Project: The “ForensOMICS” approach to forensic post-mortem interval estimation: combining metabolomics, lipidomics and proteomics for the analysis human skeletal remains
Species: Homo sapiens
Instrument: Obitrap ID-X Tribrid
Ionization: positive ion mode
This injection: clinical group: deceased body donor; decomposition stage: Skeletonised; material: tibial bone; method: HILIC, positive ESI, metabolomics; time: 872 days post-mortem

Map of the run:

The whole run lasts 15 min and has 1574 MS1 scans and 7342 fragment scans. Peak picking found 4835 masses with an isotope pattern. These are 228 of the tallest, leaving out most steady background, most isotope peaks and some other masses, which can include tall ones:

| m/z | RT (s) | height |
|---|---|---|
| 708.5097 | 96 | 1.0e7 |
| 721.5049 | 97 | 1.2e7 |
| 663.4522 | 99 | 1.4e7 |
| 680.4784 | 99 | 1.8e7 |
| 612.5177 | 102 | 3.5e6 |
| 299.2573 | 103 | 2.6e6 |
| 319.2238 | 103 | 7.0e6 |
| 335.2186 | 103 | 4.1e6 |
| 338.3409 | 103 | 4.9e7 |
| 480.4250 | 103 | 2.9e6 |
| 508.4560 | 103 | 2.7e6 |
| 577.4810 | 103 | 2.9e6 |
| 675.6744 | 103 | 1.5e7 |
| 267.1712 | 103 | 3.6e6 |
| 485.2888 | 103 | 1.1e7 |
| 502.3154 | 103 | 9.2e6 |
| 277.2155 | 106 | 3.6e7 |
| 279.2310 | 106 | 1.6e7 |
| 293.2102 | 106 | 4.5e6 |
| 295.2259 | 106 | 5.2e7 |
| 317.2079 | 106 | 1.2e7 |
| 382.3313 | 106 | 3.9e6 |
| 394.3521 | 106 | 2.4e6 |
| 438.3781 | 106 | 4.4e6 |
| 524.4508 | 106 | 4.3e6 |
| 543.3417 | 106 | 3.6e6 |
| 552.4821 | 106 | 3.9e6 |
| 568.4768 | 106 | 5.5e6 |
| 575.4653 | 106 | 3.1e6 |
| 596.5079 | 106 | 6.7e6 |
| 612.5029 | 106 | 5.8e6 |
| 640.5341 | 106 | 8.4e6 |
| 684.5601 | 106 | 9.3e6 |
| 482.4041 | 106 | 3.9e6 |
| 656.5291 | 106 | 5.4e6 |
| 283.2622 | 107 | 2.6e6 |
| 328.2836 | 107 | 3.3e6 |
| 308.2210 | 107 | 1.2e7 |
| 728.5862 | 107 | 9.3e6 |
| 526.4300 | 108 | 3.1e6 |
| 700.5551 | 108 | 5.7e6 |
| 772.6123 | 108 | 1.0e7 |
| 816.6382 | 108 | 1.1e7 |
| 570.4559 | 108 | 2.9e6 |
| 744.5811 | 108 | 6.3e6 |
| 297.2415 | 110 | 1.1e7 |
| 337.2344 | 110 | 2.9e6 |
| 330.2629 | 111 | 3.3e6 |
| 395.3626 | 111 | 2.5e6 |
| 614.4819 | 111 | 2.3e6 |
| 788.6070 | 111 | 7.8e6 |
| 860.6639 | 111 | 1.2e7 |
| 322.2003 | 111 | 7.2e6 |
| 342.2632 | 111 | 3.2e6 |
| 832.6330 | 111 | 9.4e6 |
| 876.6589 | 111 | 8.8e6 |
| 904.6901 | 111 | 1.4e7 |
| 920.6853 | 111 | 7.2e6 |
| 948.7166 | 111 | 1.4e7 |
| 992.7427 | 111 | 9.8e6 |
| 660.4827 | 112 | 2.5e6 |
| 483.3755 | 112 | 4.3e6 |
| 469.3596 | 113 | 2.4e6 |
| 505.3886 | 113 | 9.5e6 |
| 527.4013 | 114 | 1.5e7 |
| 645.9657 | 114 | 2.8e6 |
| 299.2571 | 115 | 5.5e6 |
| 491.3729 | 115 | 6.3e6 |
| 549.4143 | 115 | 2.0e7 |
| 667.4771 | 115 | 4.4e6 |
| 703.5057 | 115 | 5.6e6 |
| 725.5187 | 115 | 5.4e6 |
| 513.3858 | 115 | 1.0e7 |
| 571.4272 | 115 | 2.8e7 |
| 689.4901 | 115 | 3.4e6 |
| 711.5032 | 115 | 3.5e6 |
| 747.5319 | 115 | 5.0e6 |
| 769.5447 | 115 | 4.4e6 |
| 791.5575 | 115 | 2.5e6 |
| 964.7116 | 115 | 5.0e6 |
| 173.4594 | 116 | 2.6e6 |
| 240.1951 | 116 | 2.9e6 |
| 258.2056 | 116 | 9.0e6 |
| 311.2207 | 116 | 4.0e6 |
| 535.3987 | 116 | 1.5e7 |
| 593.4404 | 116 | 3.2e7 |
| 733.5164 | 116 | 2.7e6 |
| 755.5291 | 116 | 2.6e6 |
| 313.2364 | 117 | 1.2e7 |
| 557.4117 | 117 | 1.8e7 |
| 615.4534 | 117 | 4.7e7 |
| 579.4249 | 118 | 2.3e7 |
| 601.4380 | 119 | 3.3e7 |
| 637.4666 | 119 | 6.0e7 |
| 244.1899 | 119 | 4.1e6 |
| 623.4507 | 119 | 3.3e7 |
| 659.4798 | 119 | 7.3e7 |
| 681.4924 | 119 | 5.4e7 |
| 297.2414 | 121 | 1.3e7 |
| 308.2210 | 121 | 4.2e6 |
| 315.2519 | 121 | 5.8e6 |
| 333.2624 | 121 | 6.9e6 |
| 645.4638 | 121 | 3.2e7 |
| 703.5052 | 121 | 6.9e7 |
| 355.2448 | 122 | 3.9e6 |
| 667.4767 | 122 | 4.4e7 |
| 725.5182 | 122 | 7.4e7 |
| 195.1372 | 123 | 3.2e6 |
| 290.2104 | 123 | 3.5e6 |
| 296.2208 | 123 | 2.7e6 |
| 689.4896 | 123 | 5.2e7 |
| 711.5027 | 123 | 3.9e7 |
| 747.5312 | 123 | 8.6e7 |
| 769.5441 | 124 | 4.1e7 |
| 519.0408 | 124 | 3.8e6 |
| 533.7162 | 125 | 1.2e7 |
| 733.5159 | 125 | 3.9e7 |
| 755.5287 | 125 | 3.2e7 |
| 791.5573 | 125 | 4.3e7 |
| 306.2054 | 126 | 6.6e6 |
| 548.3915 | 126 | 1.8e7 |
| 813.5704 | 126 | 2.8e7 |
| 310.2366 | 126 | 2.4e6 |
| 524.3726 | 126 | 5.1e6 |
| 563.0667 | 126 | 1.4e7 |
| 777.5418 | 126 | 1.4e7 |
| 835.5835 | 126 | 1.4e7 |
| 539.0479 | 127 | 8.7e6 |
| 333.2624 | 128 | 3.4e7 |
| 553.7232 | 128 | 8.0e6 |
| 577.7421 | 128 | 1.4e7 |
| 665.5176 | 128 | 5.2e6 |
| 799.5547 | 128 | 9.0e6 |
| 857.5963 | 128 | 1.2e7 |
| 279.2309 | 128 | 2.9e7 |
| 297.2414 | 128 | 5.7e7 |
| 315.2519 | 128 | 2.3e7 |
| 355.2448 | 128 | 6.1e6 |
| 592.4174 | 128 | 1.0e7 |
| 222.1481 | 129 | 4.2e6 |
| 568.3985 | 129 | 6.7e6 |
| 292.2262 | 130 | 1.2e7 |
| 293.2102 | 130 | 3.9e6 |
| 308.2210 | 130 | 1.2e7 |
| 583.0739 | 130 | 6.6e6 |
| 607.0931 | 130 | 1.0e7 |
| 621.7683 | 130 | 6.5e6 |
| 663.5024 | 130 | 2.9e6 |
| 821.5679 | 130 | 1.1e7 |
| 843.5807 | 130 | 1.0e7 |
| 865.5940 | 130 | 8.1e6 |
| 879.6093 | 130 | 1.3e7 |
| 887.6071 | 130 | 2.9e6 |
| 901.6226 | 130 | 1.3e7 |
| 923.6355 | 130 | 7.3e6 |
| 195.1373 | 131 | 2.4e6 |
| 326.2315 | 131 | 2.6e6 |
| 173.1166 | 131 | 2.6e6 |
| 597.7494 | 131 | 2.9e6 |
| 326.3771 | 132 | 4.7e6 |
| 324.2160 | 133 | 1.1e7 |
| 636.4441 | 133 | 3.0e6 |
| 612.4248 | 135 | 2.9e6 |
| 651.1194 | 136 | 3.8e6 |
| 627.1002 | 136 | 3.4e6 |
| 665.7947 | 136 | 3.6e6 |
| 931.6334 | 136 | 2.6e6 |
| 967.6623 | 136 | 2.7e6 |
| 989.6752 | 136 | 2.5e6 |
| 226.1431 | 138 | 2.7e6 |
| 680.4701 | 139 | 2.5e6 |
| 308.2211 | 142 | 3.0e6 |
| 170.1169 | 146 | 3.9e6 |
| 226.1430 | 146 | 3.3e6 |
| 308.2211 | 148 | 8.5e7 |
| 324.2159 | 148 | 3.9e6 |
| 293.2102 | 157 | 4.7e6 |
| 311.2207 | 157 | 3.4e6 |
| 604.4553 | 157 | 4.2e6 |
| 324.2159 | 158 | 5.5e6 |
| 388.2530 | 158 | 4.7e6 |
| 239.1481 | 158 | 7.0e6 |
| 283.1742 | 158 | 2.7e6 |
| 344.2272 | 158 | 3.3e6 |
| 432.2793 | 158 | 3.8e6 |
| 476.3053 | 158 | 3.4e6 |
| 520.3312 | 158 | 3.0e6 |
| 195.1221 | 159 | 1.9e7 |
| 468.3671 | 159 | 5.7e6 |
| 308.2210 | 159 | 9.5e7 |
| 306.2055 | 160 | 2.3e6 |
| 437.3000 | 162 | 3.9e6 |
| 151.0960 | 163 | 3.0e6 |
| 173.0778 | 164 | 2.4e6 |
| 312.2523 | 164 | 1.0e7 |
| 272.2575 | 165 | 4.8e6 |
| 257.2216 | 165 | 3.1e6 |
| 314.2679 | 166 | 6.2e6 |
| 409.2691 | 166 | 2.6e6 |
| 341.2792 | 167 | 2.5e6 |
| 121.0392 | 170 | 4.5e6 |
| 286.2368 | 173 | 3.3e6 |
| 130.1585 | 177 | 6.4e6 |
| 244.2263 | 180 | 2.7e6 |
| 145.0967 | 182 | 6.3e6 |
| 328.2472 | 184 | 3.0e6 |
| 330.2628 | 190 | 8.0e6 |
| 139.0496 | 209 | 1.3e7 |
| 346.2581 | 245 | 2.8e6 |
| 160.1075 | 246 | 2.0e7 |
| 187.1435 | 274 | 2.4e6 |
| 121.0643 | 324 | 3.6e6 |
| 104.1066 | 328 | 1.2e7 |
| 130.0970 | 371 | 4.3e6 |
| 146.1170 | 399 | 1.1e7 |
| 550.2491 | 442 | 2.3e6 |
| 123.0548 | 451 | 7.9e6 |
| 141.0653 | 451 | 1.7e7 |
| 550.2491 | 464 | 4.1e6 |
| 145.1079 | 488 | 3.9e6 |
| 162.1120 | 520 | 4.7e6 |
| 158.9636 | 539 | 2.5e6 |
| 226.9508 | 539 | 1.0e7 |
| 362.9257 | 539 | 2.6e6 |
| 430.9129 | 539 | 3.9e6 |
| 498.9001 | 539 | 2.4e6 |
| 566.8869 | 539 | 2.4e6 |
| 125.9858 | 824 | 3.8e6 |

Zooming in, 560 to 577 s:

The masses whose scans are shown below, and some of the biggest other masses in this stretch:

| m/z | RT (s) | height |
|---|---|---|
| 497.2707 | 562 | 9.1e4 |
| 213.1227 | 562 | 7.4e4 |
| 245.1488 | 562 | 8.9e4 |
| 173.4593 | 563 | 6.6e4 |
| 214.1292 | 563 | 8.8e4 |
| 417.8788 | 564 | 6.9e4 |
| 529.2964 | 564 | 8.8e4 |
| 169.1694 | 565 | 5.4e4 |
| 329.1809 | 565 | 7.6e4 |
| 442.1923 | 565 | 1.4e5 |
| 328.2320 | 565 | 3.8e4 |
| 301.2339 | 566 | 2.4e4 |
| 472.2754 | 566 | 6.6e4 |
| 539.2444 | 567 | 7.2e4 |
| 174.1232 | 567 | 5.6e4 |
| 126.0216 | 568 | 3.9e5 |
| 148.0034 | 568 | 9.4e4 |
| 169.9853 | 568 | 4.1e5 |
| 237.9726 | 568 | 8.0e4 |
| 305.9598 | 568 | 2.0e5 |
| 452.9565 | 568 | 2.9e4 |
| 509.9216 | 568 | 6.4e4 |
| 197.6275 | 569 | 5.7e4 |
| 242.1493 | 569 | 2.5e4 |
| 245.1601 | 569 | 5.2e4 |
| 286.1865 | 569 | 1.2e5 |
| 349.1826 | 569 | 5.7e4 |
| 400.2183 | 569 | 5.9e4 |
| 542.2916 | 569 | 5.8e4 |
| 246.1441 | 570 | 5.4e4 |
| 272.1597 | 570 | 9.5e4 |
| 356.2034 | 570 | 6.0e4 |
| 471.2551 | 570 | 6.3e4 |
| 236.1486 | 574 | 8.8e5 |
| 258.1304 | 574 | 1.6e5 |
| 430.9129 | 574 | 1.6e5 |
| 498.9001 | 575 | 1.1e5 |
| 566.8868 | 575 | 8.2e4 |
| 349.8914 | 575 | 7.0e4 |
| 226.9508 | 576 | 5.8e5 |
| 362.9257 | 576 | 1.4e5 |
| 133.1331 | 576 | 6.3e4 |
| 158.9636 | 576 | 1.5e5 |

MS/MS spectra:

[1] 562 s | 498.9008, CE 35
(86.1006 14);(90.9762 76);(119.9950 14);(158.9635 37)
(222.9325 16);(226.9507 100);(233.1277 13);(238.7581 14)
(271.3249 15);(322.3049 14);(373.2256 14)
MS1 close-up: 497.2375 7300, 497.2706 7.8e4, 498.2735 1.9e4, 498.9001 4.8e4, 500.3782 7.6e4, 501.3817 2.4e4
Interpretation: Reads as salt cluster ion.

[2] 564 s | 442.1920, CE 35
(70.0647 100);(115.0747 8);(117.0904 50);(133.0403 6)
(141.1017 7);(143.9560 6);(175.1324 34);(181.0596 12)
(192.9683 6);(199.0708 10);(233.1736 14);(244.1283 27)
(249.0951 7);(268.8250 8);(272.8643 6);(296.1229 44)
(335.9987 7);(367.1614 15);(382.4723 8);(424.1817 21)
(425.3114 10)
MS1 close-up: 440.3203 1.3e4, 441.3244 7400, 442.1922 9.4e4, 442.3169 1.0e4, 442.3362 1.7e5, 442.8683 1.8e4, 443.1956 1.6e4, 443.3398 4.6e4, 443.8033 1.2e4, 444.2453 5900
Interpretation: Reads as metal adduct ion. The spectrum may be mixed.

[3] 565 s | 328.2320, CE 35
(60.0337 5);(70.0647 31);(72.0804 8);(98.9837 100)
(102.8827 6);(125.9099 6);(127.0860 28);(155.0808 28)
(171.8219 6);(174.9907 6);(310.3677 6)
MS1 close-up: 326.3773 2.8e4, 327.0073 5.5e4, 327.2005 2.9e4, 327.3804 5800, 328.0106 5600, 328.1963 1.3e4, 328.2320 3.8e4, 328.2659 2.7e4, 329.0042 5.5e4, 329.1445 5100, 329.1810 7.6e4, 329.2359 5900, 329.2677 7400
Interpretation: No annotation. The spectrum may be mixed.

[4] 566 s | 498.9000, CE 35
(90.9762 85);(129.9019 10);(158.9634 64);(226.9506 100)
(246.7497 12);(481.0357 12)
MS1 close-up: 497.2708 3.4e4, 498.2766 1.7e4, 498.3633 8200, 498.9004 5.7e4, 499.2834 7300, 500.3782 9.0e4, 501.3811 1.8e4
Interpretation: Reads as salt cluster ion.

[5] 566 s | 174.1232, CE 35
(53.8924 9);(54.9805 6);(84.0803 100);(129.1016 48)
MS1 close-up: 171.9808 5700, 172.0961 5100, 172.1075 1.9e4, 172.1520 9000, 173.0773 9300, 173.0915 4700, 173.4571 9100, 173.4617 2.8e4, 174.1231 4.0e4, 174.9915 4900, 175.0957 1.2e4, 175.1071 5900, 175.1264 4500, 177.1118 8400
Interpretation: The ion is C7H16N3O2+. Class: Carboxylic acids and derivatives.
Fragment ions:
  m/z 84.0803 C5H10N+ (C2H6N2O2 lost)
  m/z 129.1016 C6H13N2O+ (CH3NO lost)

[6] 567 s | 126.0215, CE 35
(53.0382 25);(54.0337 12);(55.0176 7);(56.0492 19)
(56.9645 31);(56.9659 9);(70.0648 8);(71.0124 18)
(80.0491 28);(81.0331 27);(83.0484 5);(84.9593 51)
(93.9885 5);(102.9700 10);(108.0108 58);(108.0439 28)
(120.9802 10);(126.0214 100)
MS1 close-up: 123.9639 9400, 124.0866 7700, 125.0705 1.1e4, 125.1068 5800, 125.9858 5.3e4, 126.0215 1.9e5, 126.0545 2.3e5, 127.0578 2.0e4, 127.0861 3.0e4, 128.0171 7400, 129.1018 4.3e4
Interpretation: Likely Taurine, NCCS(=O)(=O)O (C2H7NO3S, [M+H]+). The spectrum may be mixed.

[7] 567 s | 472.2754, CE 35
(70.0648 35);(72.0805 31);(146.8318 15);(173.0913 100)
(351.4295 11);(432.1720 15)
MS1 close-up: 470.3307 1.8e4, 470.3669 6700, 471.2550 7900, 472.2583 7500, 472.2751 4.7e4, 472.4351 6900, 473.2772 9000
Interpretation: C21H38N5O7+; most likely C21H37N5O7 as [M+H]+. No structure assigned. Class: Polypeptides. This scan alone may not settle the call.
Candidates for C21H37N5O7 [M+H]+, with the chance of each:
  CC(C)C(NC(=O)C(N)C(C)O)C(=O)NC(C(=O)N1CCCC1C(=O)NCC(=O)O)C(C)C: 0.05
  CC(C)C(N)C(=O)NC(C(=O)NC(C(=O)N1CCCC1C(=O)NCC(=O)O)C(C)C)C(C)O (in silico): 0.04
  CCC(C)C(N)C(=O)NC(CO)C(=O)NC(C(=O)N1CCCC1C(=O)NCC(=O)O)C(C)C (in silico): 0.04
  not listed: 0.87
Fragment ions:
  m/z 70.0648 C4H8N+
  m/z 72.0805 C4H10N+
  m/z 173.0913 C7H13N2O3+

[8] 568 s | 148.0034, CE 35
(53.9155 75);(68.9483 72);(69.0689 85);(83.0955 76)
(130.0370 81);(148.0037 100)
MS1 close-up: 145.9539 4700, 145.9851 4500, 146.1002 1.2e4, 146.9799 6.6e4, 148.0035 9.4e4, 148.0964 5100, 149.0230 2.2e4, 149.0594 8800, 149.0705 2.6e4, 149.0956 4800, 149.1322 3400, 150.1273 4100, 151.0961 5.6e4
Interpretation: Elutes with scan 6, and the two masses fit one molecule, C2H7NO3S, as [M+H]+ there and [M+Na]+ here. That would make the ion C2H7NNaO3S+.

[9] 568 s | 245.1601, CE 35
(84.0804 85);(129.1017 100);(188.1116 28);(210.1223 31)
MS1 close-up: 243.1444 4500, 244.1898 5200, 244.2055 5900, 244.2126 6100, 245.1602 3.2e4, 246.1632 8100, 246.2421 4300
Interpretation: Tentative composition C10H21N4O3+. Class: Carboxylic acids and derivatives.
Fragment ions:
  m/z 84.0804 C5H10N+
  m/z 129.1017 C6H13N2O+
  m/z 210.1223 C10H16N3O2+ (H2O + NH3 lost)

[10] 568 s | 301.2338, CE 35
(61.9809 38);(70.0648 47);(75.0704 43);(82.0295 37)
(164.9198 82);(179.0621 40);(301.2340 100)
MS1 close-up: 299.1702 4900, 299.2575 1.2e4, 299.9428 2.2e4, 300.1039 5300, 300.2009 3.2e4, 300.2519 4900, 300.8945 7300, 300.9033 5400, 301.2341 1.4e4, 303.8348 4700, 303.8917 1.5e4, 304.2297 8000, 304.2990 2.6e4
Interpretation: The ion is C13H29N6O2+. This scan alone may not settle the call. Much of the strong signal is not assigned to this ion.

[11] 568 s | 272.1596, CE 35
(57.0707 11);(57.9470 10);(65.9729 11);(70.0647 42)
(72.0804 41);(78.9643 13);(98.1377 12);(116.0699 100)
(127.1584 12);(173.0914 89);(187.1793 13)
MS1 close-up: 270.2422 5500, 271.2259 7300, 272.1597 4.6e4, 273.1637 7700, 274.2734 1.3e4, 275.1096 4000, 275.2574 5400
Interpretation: [M+H]+ of C12H21N3O4; a weak lead is Val-Gly-Pro, CC(C)C(N)C(=O)NCC(=O)N1CCCC1C(=O)O or something close to it. Class: Polypeptides.
Fragment ions:
  m/z 70.0647 C4H8N+
  m/z 72.0804 C4H10N+
  m/z 116.0699 C5H10NO2+
  m/z 173.0914 C7H13N2O3+ (C5H9NO lost)

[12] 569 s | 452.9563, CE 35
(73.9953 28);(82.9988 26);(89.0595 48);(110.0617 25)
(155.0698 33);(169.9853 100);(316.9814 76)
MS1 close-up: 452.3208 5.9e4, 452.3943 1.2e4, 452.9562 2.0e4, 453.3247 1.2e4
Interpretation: Reads as inorganic or metal-containing ion. The spectrum may be mixed.

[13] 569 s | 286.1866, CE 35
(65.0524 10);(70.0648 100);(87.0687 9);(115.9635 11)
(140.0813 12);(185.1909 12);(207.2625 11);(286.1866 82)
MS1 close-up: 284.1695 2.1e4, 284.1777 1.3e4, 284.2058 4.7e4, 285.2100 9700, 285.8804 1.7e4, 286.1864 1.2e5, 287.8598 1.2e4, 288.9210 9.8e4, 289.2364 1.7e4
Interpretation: The ion is C12H24N5O3+. This scan alone may not settle the call.
Fragment ions:
  m/z 70.0648 C4H8N+
  m/z 140.0813 C6H10N3O+
  m/z 286.1866 precursor

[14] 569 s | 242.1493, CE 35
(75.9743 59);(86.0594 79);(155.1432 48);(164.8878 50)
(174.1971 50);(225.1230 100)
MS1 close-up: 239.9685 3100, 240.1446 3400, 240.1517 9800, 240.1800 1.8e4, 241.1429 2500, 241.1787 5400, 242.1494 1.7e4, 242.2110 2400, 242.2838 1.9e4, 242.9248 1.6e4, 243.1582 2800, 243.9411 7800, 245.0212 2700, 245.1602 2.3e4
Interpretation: Tentative composition C11H20N3O3+. The spectrum may be mixed.
Candidates for C11H19N3O3 [M+H]+, with the chance of each:
  4-[(2,5-dioxo-1-propan-2-ylpyrrolidin-3-yl)amino]butanamide, CC(C)N1C(=O)CC(NCCCC(N)=O)C1=O: 0.12
  not listed: 0.88
Fragment ions:
  m/z 86.0594 C4H8NO+
  m/z 155.1432 C10H19O+ (CHN3O2 lost)
  m/z 225.1230 C11H17N2O3+ (NH3 lost)

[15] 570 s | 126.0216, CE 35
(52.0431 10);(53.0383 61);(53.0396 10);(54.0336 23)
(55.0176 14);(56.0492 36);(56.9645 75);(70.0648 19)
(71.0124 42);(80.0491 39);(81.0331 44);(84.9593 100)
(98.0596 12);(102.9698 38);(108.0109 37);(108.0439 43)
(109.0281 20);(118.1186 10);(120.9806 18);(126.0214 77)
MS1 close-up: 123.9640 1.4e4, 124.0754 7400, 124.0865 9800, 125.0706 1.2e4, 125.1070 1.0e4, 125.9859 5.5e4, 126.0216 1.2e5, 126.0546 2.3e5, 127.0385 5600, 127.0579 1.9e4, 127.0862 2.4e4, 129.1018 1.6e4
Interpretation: The ion is C2H8NO3S+. The spectrum may be mixed.

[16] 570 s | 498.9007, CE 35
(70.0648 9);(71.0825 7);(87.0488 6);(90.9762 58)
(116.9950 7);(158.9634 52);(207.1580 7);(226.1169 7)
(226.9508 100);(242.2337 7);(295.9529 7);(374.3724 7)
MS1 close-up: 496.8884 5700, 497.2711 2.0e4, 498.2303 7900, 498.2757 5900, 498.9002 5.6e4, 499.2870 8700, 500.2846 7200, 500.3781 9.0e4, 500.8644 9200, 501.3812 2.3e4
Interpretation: Reads as salt cluster ion.

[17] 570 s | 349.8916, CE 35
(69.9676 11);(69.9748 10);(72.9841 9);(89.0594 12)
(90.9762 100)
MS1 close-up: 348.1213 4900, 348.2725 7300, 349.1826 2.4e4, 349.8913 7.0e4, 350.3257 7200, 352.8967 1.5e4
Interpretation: Reads as inorganic or metal-containing ion.

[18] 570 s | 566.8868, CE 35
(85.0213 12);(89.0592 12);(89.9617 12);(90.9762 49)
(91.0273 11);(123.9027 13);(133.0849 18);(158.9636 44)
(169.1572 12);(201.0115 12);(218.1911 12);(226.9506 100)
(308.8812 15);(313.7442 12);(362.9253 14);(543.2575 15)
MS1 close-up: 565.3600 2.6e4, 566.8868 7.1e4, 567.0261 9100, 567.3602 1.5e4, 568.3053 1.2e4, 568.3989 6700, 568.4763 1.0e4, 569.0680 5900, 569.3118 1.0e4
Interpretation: Reads as salt cluster ion.

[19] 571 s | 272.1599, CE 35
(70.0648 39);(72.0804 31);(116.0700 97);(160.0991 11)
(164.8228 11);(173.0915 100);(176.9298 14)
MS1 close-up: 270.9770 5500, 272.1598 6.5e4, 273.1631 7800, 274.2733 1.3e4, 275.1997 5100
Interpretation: C12H22N3O4+; most likely C12H21N3O4 as [M+H]+. No structure assigned.
Candidates for C12H21N3O4 [M+H]+, with the chance of each:
  Val-Gly-Pro, CC(C)C(N)C(=O)NCC(=O)N1CCCC1C(=O)O: 0.17
  Gly-Val-Pro, CC(C)C(NC(=O)CN)C(=O)N1CCCC1C(=O)O: 0.07
  not listed: 0.76
Fragment ions:
  m/z 70.0648 C4H8N+
  m/z 72.0804 C4H10N+
  m/z 116.0700 C5H10NO2+
  m/z 160.0991 C10H12N2+•
  m/z 173.0915 C7H13N2O3+ (C5H9NO lost)

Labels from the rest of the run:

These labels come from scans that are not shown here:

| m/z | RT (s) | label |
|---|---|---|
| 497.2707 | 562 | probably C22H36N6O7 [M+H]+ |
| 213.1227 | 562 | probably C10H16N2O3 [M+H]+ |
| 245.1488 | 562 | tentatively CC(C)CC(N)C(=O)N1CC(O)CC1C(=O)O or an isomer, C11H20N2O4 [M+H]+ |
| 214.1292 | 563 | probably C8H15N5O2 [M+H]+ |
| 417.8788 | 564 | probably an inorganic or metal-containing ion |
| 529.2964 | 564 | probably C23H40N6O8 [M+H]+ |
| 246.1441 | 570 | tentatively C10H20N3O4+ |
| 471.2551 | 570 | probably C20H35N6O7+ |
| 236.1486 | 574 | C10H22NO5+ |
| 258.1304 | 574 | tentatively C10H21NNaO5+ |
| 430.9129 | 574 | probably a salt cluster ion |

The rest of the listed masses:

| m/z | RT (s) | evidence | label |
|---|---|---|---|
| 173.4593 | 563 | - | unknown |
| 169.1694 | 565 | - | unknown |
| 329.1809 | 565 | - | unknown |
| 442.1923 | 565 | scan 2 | probably a metal adduct ion |
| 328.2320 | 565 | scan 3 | unknown |
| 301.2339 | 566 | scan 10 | probably C13H29N6O2+ (the spectrum may be mixed) |
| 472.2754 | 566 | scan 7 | probably C21H37N5O7 [M+H]+ |
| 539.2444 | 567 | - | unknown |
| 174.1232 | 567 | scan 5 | C7H16N3O2+ |
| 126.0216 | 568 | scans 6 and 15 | likely Taurine, C2H7NO3S [M+H]+ (the spectrum may be mixed) |
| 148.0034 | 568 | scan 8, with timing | probably [M+Na]+ of the molecule that gives 126.0216 (likely Taurine) |
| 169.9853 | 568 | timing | probably [M+2Na-H]+ of the molecule that gives 126.0216 (likely Taurine) |
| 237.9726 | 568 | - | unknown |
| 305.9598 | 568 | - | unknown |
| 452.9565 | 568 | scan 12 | probably an inorganic or metal-containing ion |
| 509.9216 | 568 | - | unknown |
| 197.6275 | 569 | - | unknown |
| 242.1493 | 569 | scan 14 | tentatively C11H20N3O3+ (the spectrum may be mixed) |
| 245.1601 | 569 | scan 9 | tentatively C10H21N4O3+ |
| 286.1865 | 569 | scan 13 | probably C12H24N5O3+ |
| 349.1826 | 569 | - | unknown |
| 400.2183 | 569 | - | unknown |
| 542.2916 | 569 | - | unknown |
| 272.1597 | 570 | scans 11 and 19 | tentatively Val-Gly-Pro or an isomer, C12H21N3O4 [M+H]+ |
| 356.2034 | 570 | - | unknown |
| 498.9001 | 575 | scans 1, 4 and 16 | probably a salt cluster ion |
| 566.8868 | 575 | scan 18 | probably a salt cluster ion |
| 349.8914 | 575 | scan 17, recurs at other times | probably an inorganic or metal-containing ion (perhaps background, or a peak's tail) |
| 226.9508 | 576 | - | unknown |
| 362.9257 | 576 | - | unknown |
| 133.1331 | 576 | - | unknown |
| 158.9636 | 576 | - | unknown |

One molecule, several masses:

- At 568 s, 3 masses probably come from one molecule, likely Taurine (C2H7NO3S): 126.0216 [M+H]+, 148.0034 [M+Na]+ and 169.9853 [M+2Na-H]+.